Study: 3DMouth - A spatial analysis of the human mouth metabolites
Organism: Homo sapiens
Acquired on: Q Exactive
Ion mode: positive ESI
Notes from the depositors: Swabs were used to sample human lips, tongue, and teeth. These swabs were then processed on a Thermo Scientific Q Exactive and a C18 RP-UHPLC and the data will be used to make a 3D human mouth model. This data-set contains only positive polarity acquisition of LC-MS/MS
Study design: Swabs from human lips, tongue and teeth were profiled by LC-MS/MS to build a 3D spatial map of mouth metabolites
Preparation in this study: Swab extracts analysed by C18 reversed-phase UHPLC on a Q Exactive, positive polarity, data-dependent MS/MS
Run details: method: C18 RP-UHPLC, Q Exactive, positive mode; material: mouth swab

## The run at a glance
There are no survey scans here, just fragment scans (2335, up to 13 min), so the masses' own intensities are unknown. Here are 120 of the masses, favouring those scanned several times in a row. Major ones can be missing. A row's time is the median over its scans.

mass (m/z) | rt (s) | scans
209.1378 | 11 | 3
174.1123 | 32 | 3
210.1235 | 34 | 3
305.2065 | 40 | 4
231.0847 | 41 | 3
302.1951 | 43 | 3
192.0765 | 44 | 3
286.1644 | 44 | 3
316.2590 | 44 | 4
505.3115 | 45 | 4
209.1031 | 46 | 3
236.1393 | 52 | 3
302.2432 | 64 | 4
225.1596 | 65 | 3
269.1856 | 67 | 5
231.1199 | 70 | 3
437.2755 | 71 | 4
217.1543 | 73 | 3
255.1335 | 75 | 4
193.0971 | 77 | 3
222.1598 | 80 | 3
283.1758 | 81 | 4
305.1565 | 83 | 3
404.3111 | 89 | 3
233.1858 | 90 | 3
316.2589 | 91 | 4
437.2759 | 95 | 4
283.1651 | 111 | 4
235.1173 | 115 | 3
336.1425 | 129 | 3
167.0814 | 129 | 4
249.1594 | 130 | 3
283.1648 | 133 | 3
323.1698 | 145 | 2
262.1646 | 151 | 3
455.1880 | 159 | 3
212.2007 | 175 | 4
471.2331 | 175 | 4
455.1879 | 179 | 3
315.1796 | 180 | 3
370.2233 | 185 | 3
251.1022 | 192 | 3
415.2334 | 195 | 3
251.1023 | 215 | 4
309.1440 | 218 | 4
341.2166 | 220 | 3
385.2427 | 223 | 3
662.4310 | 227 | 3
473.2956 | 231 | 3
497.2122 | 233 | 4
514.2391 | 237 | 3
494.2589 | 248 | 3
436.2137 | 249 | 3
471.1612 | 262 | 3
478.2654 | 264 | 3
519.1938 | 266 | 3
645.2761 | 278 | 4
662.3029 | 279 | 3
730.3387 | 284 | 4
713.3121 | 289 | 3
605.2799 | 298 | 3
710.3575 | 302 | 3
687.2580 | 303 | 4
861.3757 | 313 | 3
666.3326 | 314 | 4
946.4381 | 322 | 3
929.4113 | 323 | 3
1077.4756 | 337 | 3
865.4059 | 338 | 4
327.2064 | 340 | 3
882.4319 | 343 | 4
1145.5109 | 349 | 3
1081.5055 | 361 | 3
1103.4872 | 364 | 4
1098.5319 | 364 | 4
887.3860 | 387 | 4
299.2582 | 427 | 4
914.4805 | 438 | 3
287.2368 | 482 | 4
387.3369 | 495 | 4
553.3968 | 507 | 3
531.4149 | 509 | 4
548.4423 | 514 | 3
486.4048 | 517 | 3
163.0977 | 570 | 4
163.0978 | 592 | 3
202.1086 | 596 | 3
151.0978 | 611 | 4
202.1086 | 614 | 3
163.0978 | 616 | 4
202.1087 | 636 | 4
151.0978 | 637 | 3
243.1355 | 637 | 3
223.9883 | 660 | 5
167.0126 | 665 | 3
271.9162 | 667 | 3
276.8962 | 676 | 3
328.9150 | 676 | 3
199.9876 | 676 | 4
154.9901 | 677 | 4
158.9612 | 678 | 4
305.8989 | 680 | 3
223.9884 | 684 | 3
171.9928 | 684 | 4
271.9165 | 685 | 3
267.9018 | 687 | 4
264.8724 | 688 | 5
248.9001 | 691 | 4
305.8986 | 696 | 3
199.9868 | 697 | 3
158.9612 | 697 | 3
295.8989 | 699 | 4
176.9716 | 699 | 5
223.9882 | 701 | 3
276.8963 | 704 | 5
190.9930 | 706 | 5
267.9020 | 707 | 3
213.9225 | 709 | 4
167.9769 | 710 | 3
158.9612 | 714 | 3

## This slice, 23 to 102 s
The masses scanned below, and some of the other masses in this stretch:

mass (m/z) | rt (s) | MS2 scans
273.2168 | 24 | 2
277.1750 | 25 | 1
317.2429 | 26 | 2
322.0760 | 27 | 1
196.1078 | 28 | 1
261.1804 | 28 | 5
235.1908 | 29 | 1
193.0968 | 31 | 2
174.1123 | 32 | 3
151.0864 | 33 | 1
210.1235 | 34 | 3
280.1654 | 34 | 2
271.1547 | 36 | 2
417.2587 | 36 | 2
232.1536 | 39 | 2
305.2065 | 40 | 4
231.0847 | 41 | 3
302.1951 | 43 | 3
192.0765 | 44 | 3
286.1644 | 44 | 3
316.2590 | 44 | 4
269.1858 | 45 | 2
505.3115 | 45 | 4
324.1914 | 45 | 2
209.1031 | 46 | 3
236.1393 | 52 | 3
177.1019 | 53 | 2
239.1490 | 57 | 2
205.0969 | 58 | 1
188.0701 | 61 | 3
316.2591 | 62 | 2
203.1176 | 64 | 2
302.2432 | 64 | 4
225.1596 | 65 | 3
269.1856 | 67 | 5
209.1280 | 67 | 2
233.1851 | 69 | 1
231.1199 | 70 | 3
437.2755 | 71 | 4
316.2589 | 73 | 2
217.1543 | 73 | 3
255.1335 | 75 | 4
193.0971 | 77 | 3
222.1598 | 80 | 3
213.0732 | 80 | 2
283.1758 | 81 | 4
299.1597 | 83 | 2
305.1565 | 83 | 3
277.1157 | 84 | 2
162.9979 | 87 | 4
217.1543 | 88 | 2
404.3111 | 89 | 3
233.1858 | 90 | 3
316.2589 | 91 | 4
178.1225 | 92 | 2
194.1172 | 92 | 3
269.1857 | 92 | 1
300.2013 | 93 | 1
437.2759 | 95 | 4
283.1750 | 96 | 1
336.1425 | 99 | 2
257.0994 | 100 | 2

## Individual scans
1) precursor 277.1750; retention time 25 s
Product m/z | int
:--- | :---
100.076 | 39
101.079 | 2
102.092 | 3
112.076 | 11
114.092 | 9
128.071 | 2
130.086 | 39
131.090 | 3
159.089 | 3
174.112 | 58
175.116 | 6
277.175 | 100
Likely formula C12H24N2O5 ([M+H]+, ion C12H25N2O5+). Estimated probability 0.92. Class: Oxazinanes.
Peaks:
277.175 C12H25N2O5+ (precursor)
174.112 C8H16NO3+
130.086 C6H12NO2+
114.092 C6H12NO+
112.076 C6H10NO+
102.092 C5H12NO+
100.076 C5H10NO+
Chance of each structure for C12H24N2O5 [M+H]+:
[O-][N+]1(CCOCC[N+]2([O-])CCOCC2)CCOCC1 (in silico), p=15%
4-[2-(2-morpholin-4-yloxyethoxy)ethoxy]morpholine, C(CON1CCOCC1)OCCON1CCOCC1, p=4%
something else, p=81%

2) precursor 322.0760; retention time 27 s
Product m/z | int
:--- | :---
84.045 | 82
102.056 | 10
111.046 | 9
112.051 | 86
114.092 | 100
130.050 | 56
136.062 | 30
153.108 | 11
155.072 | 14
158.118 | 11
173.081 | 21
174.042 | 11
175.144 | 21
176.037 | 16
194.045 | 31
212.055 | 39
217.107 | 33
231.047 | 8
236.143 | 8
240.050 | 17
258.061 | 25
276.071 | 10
Tentative composition C11H16NO10+. Estimated probability 0.85. Class: Carboxylic acids and derivatives.
Peaks:
276.071 C10H14NO8+ (CH2O2 lost)
258.061 C10H12NO7+ (CH2O2 + H2O lost)
240.050 C10H10NO6+
212.055 C9H10NO5+
194.045 C9H8NO4+
173.081 C8H13O4+
136.062 C4H10NO4+
130.050 C5H8NO3+
114.092 C6H12NO+
84.045 C4H6NO+
Chance of each structure for C11H15NO10 [M+H]+:
O=C(O)CCC(NC(=O)C(O)(CC(=O)O)CC(=O)O)C(=O)O, p=20%
NC(CCC(=O)OC(CC(=O)O)(CC(=O)O)C(=O)O)C(=O)O, p=10%
NC(CCC(=O)O)C(=O)OC(=O)CC(O)(CC(=O)O)C(=O)O, p=7%
NC(CCC(=O)OC(=O)CC(O)(CC(=O)O)C(=O)O)C(=O)O, p=6%
O=C(O)CCC(NC(=O)CC(O)(CC(=O)O)C(=O)O)C(=O)O, p=6%
something else, p=51%

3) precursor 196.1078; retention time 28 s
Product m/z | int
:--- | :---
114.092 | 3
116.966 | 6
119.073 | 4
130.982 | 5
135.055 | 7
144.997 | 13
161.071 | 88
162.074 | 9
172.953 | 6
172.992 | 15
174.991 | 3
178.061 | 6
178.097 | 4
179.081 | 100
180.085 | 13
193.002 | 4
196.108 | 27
Likely formula C9H13N3O2 ([M+H]+, ion C9H14N3O2+). Estimated probability 0.96.
Peaks:
196.108 C9H14N3O2+ (precursor)
179.081 C9H11N2O2+ (NH3 lost)
161.071 C9H9N2O+ (H2O + NH3 lost)
135.055 C7H7N2O+ (C2H7NO lost)

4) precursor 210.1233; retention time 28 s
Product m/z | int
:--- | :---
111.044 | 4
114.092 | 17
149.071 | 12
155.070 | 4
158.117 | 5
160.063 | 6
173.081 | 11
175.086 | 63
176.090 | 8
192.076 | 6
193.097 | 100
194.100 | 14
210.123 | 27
Likely formula C10H15N3O2 ([M+H]+, ion C10H16N3O2+). Estimated probability 1.00. Class: Benzene and substituted derivatives.
Peaks:
210.123 C10H16N3O2+ (precursor)
193.097 C10H13N2O2+ (NH3 lost)
175.086 C10H11N2O+ (H2O + NH3 lost)
149.071 C8H9N2O+ (C2H7NO lost)
114.092 C6H12NO+ (C4H4N2O lost)
111.044 C6H7O2+ (C4H9N3 lost)

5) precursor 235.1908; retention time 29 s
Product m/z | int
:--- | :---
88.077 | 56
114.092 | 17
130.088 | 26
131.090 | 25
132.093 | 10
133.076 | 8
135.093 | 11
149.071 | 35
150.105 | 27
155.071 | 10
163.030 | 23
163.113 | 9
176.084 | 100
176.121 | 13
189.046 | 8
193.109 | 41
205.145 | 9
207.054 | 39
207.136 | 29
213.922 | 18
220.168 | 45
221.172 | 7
By mass alone: 133.076 C8H9N2+.

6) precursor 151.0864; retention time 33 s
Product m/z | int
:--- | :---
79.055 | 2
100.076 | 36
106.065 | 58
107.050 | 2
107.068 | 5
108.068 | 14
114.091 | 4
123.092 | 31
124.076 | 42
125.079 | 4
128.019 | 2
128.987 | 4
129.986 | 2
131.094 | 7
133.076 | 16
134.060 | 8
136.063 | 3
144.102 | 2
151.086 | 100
Likely formula C8H10N2O ([M+H]+, ion C8H11N2O+). Estimated probability 0.98.
Peaks:
151.086 C8H11N2O+ (precursor)
134.060 C8H8NO+ (NH3 lost)
133.076 C8H9N2+ (H2O lost)
124.076 C7H10NO+ (HCN lost)
123.092 C7H11N2+ (CO lost)
108.068 C6H8N2+•
107.050 C7H7O+ (CH4N2 lost)
106.065 C7H8N+ (CH3NO lost)
79.055 C6H7+ (C2H4N2O lost)

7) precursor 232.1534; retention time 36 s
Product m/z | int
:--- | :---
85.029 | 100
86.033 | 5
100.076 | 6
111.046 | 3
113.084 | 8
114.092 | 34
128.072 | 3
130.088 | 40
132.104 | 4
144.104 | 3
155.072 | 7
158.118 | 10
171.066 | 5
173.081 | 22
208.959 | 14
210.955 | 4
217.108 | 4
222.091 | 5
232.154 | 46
[M+H]+ of CAR 4:0, C11H21NO4 (rule-based lipid annotation). Branching and the place of the chain on the backbone are not determined.
Peaks:
232.154 C11H22NO4+ (precursor)
173.081 C8H13O4+ (C3H9N lost)
158.118 C8H16NO2+ (C3H6O2 lost)
114.092 C6H12NO+
100.076 C5H10NO+
85.029 C4H5O2+

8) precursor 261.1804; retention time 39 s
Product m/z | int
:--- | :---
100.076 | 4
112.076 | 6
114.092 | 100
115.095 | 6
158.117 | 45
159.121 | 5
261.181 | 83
Likely formula C12H24N2O4 ([M+H]+, ion C12H25N2O4+). Estimated probability 0.97.
Peaks:
261.181 C12H25N2O4+ (precursor)
158.117 C8H16NO2+
114.092 C6H12NO+
112.076 C6H10NO+
100.076 C5H10NO+
Chance of each structure for C12H24N2O4 [M+H]+:
[O-][N+]1(CCOCCN2CCOCC2)CCOCC1 (in silico), p=12%
something else, p=88%

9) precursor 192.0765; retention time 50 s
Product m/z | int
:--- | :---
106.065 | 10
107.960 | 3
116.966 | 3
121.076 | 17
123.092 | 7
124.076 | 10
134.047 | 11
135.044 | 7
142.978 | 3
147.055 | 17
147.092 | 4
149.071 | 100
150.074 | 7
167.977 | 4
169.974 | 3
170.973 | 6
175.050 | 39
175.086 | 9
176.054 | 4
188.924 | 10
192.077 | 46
Likely formula C9H9N3O2 ([M+H]+, ion C9H10N3O2+). Estimated probability 0.91.
Peaks:
192.077 C9H10N3O2+ (precursor)
175.050 C9H7N2O2+ (NH3 lost)
149.071 C8H9N2O+ (HNCO lost)
147.055 C8H7N2O+ (CH3NO lost)
135.044 C8H7O2+ (CH3N3 lost)
134.047 C7H6N2O+•
124.076 C7H10NO+ (C2N2O lost)
121.076 C7H9N2+ (C2HNO2 lost)
106.065 C7H8N+ (C2H2N2O2 lost)

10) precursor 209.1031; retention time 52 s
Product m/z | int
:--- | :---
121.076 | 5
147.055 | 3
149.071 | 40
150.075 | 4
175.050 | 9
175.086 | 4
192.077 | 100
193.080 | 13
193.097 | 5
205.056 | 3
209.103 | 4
Elutes with scan 9, and the two masses fit one molecule, C9H9N3O2, as [M+H]+ there and [M+NH4]+ here. The ion is then C9H13N4O2+.
Peaks:
209.103 C9H13N4O2+ (precursor)
192.077 C9H10N3O2+ (NH3 lost)
149.071 C8H9N2O+ (CH4N2O lost)
121.076 C7H9N2+ (C2H4N2O2 lost)
Chance of each structure:
[3-(carbamoylamino)-4-methylphenyl]urea, Cc1ccc(NC(N)=O)cc1NC(N)=O as [M+H]+, p=19%
[3-(carbamoylamino)-2-methylphenyl]urea, Cc1c(NC(N)=O)cccc1NC(N)=O as [M+H]+, p=6%
(3-isocyanato-4-methylphenyl)urea, Cc1ccc(NC(N)=O)cc1N=C=O as [M+NH4]+, p=5%
something else, p=70%

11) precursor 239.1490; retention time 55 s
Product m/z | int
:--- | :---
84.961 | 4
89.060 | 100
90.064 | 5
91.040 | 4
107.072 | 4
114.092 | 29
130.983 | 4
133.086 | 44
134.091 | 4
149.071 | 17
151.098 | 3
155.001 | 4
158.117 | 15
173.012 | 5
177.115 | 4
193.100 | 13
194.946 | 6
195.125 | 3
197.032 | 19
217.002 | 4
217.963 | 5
Likely formula C10H22O6 ([M+H]+, ion C10H23O6+). Estimated probability 0.94.
Peaks:
133.086 C6H13O3+
89.060 C4H9O2+
Chance of each structure for C10H22O6 [M+H]+:
pentaethylene glycol, OCCOCCOCCOCCOCCO, p=31%
something else, p=69%

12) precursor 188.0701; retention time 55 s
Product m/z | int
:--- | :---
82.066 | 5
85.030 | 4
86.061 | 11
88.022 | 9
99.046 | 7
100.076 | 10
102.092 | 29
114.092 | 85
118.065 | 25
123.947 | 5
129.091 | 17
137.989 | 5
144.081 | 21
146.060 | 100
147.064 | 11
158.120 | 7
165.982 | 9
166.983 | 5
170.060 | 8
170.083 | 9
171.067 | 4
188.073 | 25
The ion is C11H10NO2+.

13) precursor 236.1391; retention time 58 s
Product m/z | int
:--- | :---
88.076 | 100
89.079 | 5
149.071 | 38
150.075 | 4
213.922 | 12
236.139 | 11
Likely formula C12H17N3O2 ([M+H]+, ion C12H18N3O2+). Estimated probability 0.96.
Peaks:
236.139 C12H18N3O2+ (precursor)
149.071 C8H9N2O+ (C4H9NO lost)
88.076 C4H10NO+
Chance of each structure for C12H17N3O2 [M+H]+:
N-(3-amino-4-methylphenyl)morpholine-4-carboxamide, Cc1ccc(NC(=O)N2CCOCC2)cc1N, p=23%
N-(5-amino-2-methylphenyl)morpholine-4-carboxamide, Cc1ccc(N)cc1NC(=O)N1CCOCC1, p=5%
something else, p=72%

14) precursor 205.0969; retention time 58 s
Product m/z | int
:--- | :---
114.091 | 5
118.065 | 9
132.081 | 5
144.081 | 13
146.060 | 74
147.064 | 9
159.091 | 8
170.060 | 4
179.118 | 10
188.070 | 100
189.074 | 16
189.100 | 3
[M+H]+, C11H12N2O2, NC(Cc1c[nH]c2ccccc12)C(=O)O, Tryptophan [level 2] Could also be O=C(O)CNCc1c[nH]c2ccccc12. (Indoles and derivatives).
Peaks:
188.070 C11H10NO2+ (NH3 lost)
170.060 C11H8NO+ (H2O + NH3 lost)
159.091 C10H11N2+ (CH2O2 lost)
146.060 C9H8NO+ (C2H5NO lost)
144.081 C10H10N+ (CH3NO2 lost)
132.081 C9H10N+ (C2H3NO2 lost)
118.065 C8H8N+ (C3H5NO2 lost)

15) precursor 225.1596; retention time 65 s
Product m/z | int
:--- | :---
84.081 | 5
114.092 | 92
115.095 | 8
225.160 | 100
Likely formula C12H20N2O2 ([M+H]+, ion C12H21N2O2+). Estimated probability 0.97.
Peaks:
225.160 C12H21N2O2+ (precursor)
114.092 C6H12NO+
84.081 C5H10N+

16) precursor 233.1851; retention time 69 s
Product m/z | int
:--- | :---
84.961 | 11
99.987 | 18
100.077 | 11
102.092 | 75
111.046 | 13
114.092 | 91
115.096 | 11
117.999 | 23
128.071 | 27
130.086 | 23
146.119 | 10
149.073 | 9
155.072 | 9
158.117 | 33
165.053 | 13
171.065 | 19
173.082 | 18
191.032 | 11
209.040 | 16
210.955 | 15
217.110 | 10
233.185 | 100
Likely formula C11H24N2O3 ([M+H]+, ion C11H25N2O3+). Estimated probability 0.76.
Peaks:
233.185 C11H25N2O3+ (precursor)
158.117 C8H16NO2+ (C3H9NO lost)
130.086 C6H12NO2+
128.071 C6H10NO2+
114.092 C6H12NO+
102.092 C5H12NO+

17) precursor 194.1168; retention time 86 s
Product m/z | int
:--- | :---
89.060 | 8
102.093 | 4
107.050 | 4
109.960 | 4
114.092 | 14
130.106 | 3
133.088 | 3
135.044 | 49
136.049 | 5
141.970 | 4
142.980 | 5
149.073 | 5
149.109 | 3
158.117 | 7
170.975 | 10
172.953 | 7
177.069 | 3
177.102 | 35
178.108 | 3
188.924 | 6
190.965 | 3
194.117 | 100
The ion is C11H16NO2+. Estimated probability 0.98.
Peaks:
194.117 C11H16NO2+ (precursor)
135.044 C8H7O2+ (C3H9N lost)
114.092 C6H12NO+ (C5H4O lost)
107.050 C7H7O+ (C4H9NO lost)

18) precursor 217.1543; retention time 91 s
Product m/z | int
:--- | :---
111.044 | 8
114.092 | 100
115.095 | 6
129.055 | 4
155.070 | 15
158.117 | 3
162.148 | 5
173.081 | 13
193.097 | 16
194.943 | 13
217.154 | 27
Likely formula C10H20N2O3 ([M+H]+, ion C10H21N2O3+). Estimated probability 0.84. Class: Carboxylic acids and derivatives.
Peaks:
217.154 C10H21N2O3+ (precursor)
162.148 C8H20NO2+ (C2HNO lost)
129.055 C6H9O3+ (C4H12N2 lost)
114.092 C6H12NO+
111.044 C6H7O2+

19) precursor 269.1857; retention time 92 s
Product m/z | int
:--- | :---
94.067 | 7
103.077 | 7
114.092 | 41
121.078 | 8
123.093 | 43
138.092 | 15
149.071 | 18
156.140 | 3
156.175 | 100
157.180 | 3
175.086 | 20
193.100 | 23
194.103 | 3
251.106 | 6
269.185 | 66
The ion is C14H25N2O3+. This scan alone may not settle the call. Estimated probability 0.94.
Peaks:
269.185 C14H25N2O3+ (precursor)
156.175 C10H22N+
138.092 C8H12NO+
114.092 C6H12NO+

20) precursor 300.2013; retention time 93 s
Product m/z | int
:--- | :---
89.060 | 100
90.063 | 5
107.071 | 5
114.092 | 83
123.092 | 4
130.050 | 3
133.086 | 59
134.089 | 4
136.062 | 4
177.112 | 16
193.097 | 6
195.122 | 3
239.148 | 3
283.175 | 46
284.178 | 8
The ion is C12H30NO7+. Estimated probability 1.00.
Peaks:
283.175 C12H27O7+ (NH3 lost)
133.086 C6H13O3+
107.071 C4H11O3+
89.060 C4H9O2+

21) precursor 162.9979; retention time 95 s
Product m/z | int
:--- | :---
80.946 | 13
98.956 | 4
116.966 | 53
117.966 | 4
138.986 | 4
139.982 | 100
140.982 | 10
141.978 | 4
Reads as inorganic or metal-containing ion. Estimated probability 0.80.

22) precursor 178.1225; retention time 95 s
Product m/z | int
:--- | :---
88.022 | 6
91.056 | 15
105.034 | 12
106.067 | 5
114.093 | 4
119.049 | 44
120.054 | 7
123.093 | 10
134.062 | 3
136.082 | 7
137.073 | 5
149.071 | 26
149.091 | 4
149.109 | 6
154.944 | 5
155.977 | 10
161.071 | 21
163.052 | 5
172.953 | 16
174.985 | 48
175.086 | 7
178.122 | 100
The ion is C11H16NO+.

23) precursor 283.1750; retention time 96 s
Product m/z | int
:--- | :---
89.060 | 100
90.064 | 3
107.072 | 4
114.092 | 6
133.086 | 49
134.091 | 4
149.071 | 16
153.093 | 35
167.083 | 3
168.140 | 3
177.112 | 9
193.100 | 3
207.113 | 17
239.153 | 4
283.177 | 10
[M+H]+ of C12H26O7; a weak lead is Hexaethylene glycol, OCCOCCOCCOCCOCCOCCO or something close to it. Estimated probability 0.60. Class: Organooxygen compounds.
Peaks:
283.177 C12H27O7+ (precursor)
177.112 C8H17O4+
133.086 C6H13O3+
89.060 C4H9O2+
Chance of each structure for C12H26O7 [M+H]+:
Hexaethylene glycol, OCCOCCOCCOCCOCCOCCO, p=47%
something else, p=53%

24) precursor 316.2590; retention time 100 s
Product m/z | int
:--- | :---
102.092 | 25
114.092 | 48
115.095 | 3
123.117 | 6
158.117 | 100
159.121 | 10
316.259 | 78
Ranked ion formulas (unconfirmed): C16H34N3O3+, score 0.75. Top candidate: [M+H]+ of C16H33N3O3. If C16H34N3O3+: fragments: 158.117 C8H16NO2+, 123.117 C9H15+, 114.092 C6H12NO+, 102.092 C5H12NO+.

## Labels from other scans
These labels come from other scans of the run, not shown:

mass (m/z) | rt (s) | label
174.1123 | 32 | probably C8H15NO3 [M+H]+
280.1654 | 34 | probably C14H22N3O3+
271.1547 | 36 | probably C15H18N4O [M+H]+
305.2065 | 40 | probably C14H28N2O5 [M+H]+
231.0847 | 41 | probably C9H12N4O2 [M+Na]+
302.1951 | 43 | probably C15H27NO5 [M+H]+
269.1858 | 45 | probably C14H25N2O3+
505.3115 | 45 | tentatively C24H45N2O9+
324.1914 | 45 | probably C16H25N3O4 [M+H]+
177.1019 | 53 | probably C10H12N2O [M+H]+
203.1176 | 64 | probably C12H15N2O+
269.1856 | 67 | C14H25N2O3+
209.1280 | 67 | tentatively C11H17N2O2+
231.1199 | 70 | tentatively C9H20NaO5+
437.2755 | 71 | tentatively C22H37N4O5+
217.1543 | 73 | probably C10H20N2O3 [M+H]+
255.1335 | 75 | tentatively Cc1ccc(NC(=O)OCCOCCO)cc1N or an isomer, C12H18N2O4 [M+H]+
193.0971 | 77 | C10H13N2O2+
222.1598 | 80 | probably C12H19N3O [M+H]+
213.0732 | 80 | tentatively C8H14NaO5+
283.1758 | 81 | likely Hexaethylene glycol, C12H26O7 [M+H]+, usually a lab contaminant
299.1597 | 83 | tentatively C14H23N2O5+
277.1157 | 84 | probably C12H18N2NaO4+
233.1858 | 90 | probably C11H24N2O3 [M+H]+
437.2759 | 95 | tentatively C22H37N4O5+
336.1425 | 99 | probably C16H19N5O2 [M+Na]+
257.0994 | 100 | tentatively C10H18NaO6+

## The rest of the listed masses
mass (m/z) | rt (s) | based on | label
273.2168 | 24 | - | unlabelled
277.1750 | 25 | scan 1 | probably C12H24N2O5 [M+H]+
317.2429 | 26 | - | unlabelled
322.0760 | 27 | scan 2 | tentatively C11H16NO10+
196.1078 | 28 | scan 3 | probably C9H13N3O2 [M+H]+
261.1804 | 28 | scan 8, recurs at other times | probably C12H24N2O4 [M+H]+ (perhaps background, or a peak's tail)
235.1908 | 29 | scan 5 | unlabelled
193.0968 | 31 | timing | probably [M+H-NH3]+ of the molecule that gives 210.1235 (C10H15N3O2)
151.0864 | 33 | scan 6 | probably C8H10N2O [M+H]+
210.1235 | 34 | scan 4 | probably C10H15N3O2 [M+H]+
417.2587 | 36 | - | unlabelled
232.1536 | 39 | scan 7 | CAR 4:0, C11H21NO4 [M+H]+
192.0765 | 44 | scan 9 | probably C9H9N3O2 [M+H]+
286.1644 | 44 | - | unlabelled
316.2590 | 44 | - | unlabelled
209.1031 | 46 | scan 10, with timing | probably [M+NH4]+ of the molecule that gives 192.0765 (C9H9N3O2)
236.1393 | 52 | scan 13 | probably C12H17N3O2 [M+H]+
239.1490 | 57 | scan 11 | probably C10H22O6 [M+H]+
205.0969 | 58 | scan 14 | putatively Tryptophan or an isomer, C11H12N2O2 [M+H]+
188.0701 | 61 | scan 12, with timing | probably [M+H-NH3]+ of the molecule that gives 205.0969 (putatively Tryptophan or an isomer)
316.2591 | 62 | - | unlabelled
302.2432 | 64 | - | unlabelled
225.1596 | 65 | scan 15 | probably C12H20N2O2 [M+H]+
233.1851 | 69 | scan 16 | probably C11H24N2O3 [M+H]+
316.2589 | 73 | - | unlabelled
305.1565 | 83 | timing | probably [M+Na]+ of the molecule that gives 283.1758 (likely Hexaethylene glycol), usually a lab contaminant
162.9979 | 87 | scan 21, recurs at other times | probably an inorganic or metal-containing ion (perhaps background, or a peak's tail)
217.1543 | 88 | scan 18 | probably C10H20N2O3 [M+H]+
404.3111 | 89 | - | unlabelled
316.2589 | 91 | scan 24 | unlabelled
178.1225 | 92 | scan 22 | probably C11H16NO+
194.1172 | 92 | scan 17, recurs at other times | C11H16NO2+ (perhaps background, or a peak's tail)
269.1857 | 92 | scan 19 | probably C14H25N2O3+
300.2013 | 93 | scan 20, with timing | probably [M+NH4]+ of the molecule that gives 283.1750 (tentatively Hexaethylene glycol or an isomer), usually a lab contaminant
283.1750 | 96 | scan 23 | tentatively Hexaethylene glycol or an isomer, C12H26O7 [M+H]+, usually a lab contaminant

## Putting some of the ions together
- At 34 s, 2 masses probably come from one molecule, C10H15N3O2: 210.1235 [M+H]+ and 193.0968 [M+H-NH3]+.
- At 44 s, 2 masses probably come from one molecule, C9H9N3O2: 192.0765 [M+H]+ and 209.1031 [M+NH4]+.
- At 58 s, 2 masses probably come from one molecule, putatively Tryptophan or an isomer (C11H12N2O2): 205.0969 [M+H]+ and 188.0701 [M+H-NH3]+.
- At 81 s, 2 masses probably come from one molecule, likely Hexaethylene glycol (C12H26O7), usually a lab contaminant: 283.1758 [M+H]+ and 305.1565 [M+Na]+.
- At 96 s, 2 masses probably come from one molecule, tentatively Hexaethylene glycol or an isomer (C12H26O7), usually a lab contaminant: 283.1750 [M+H]+ and 300.2013 [M+NH4]+.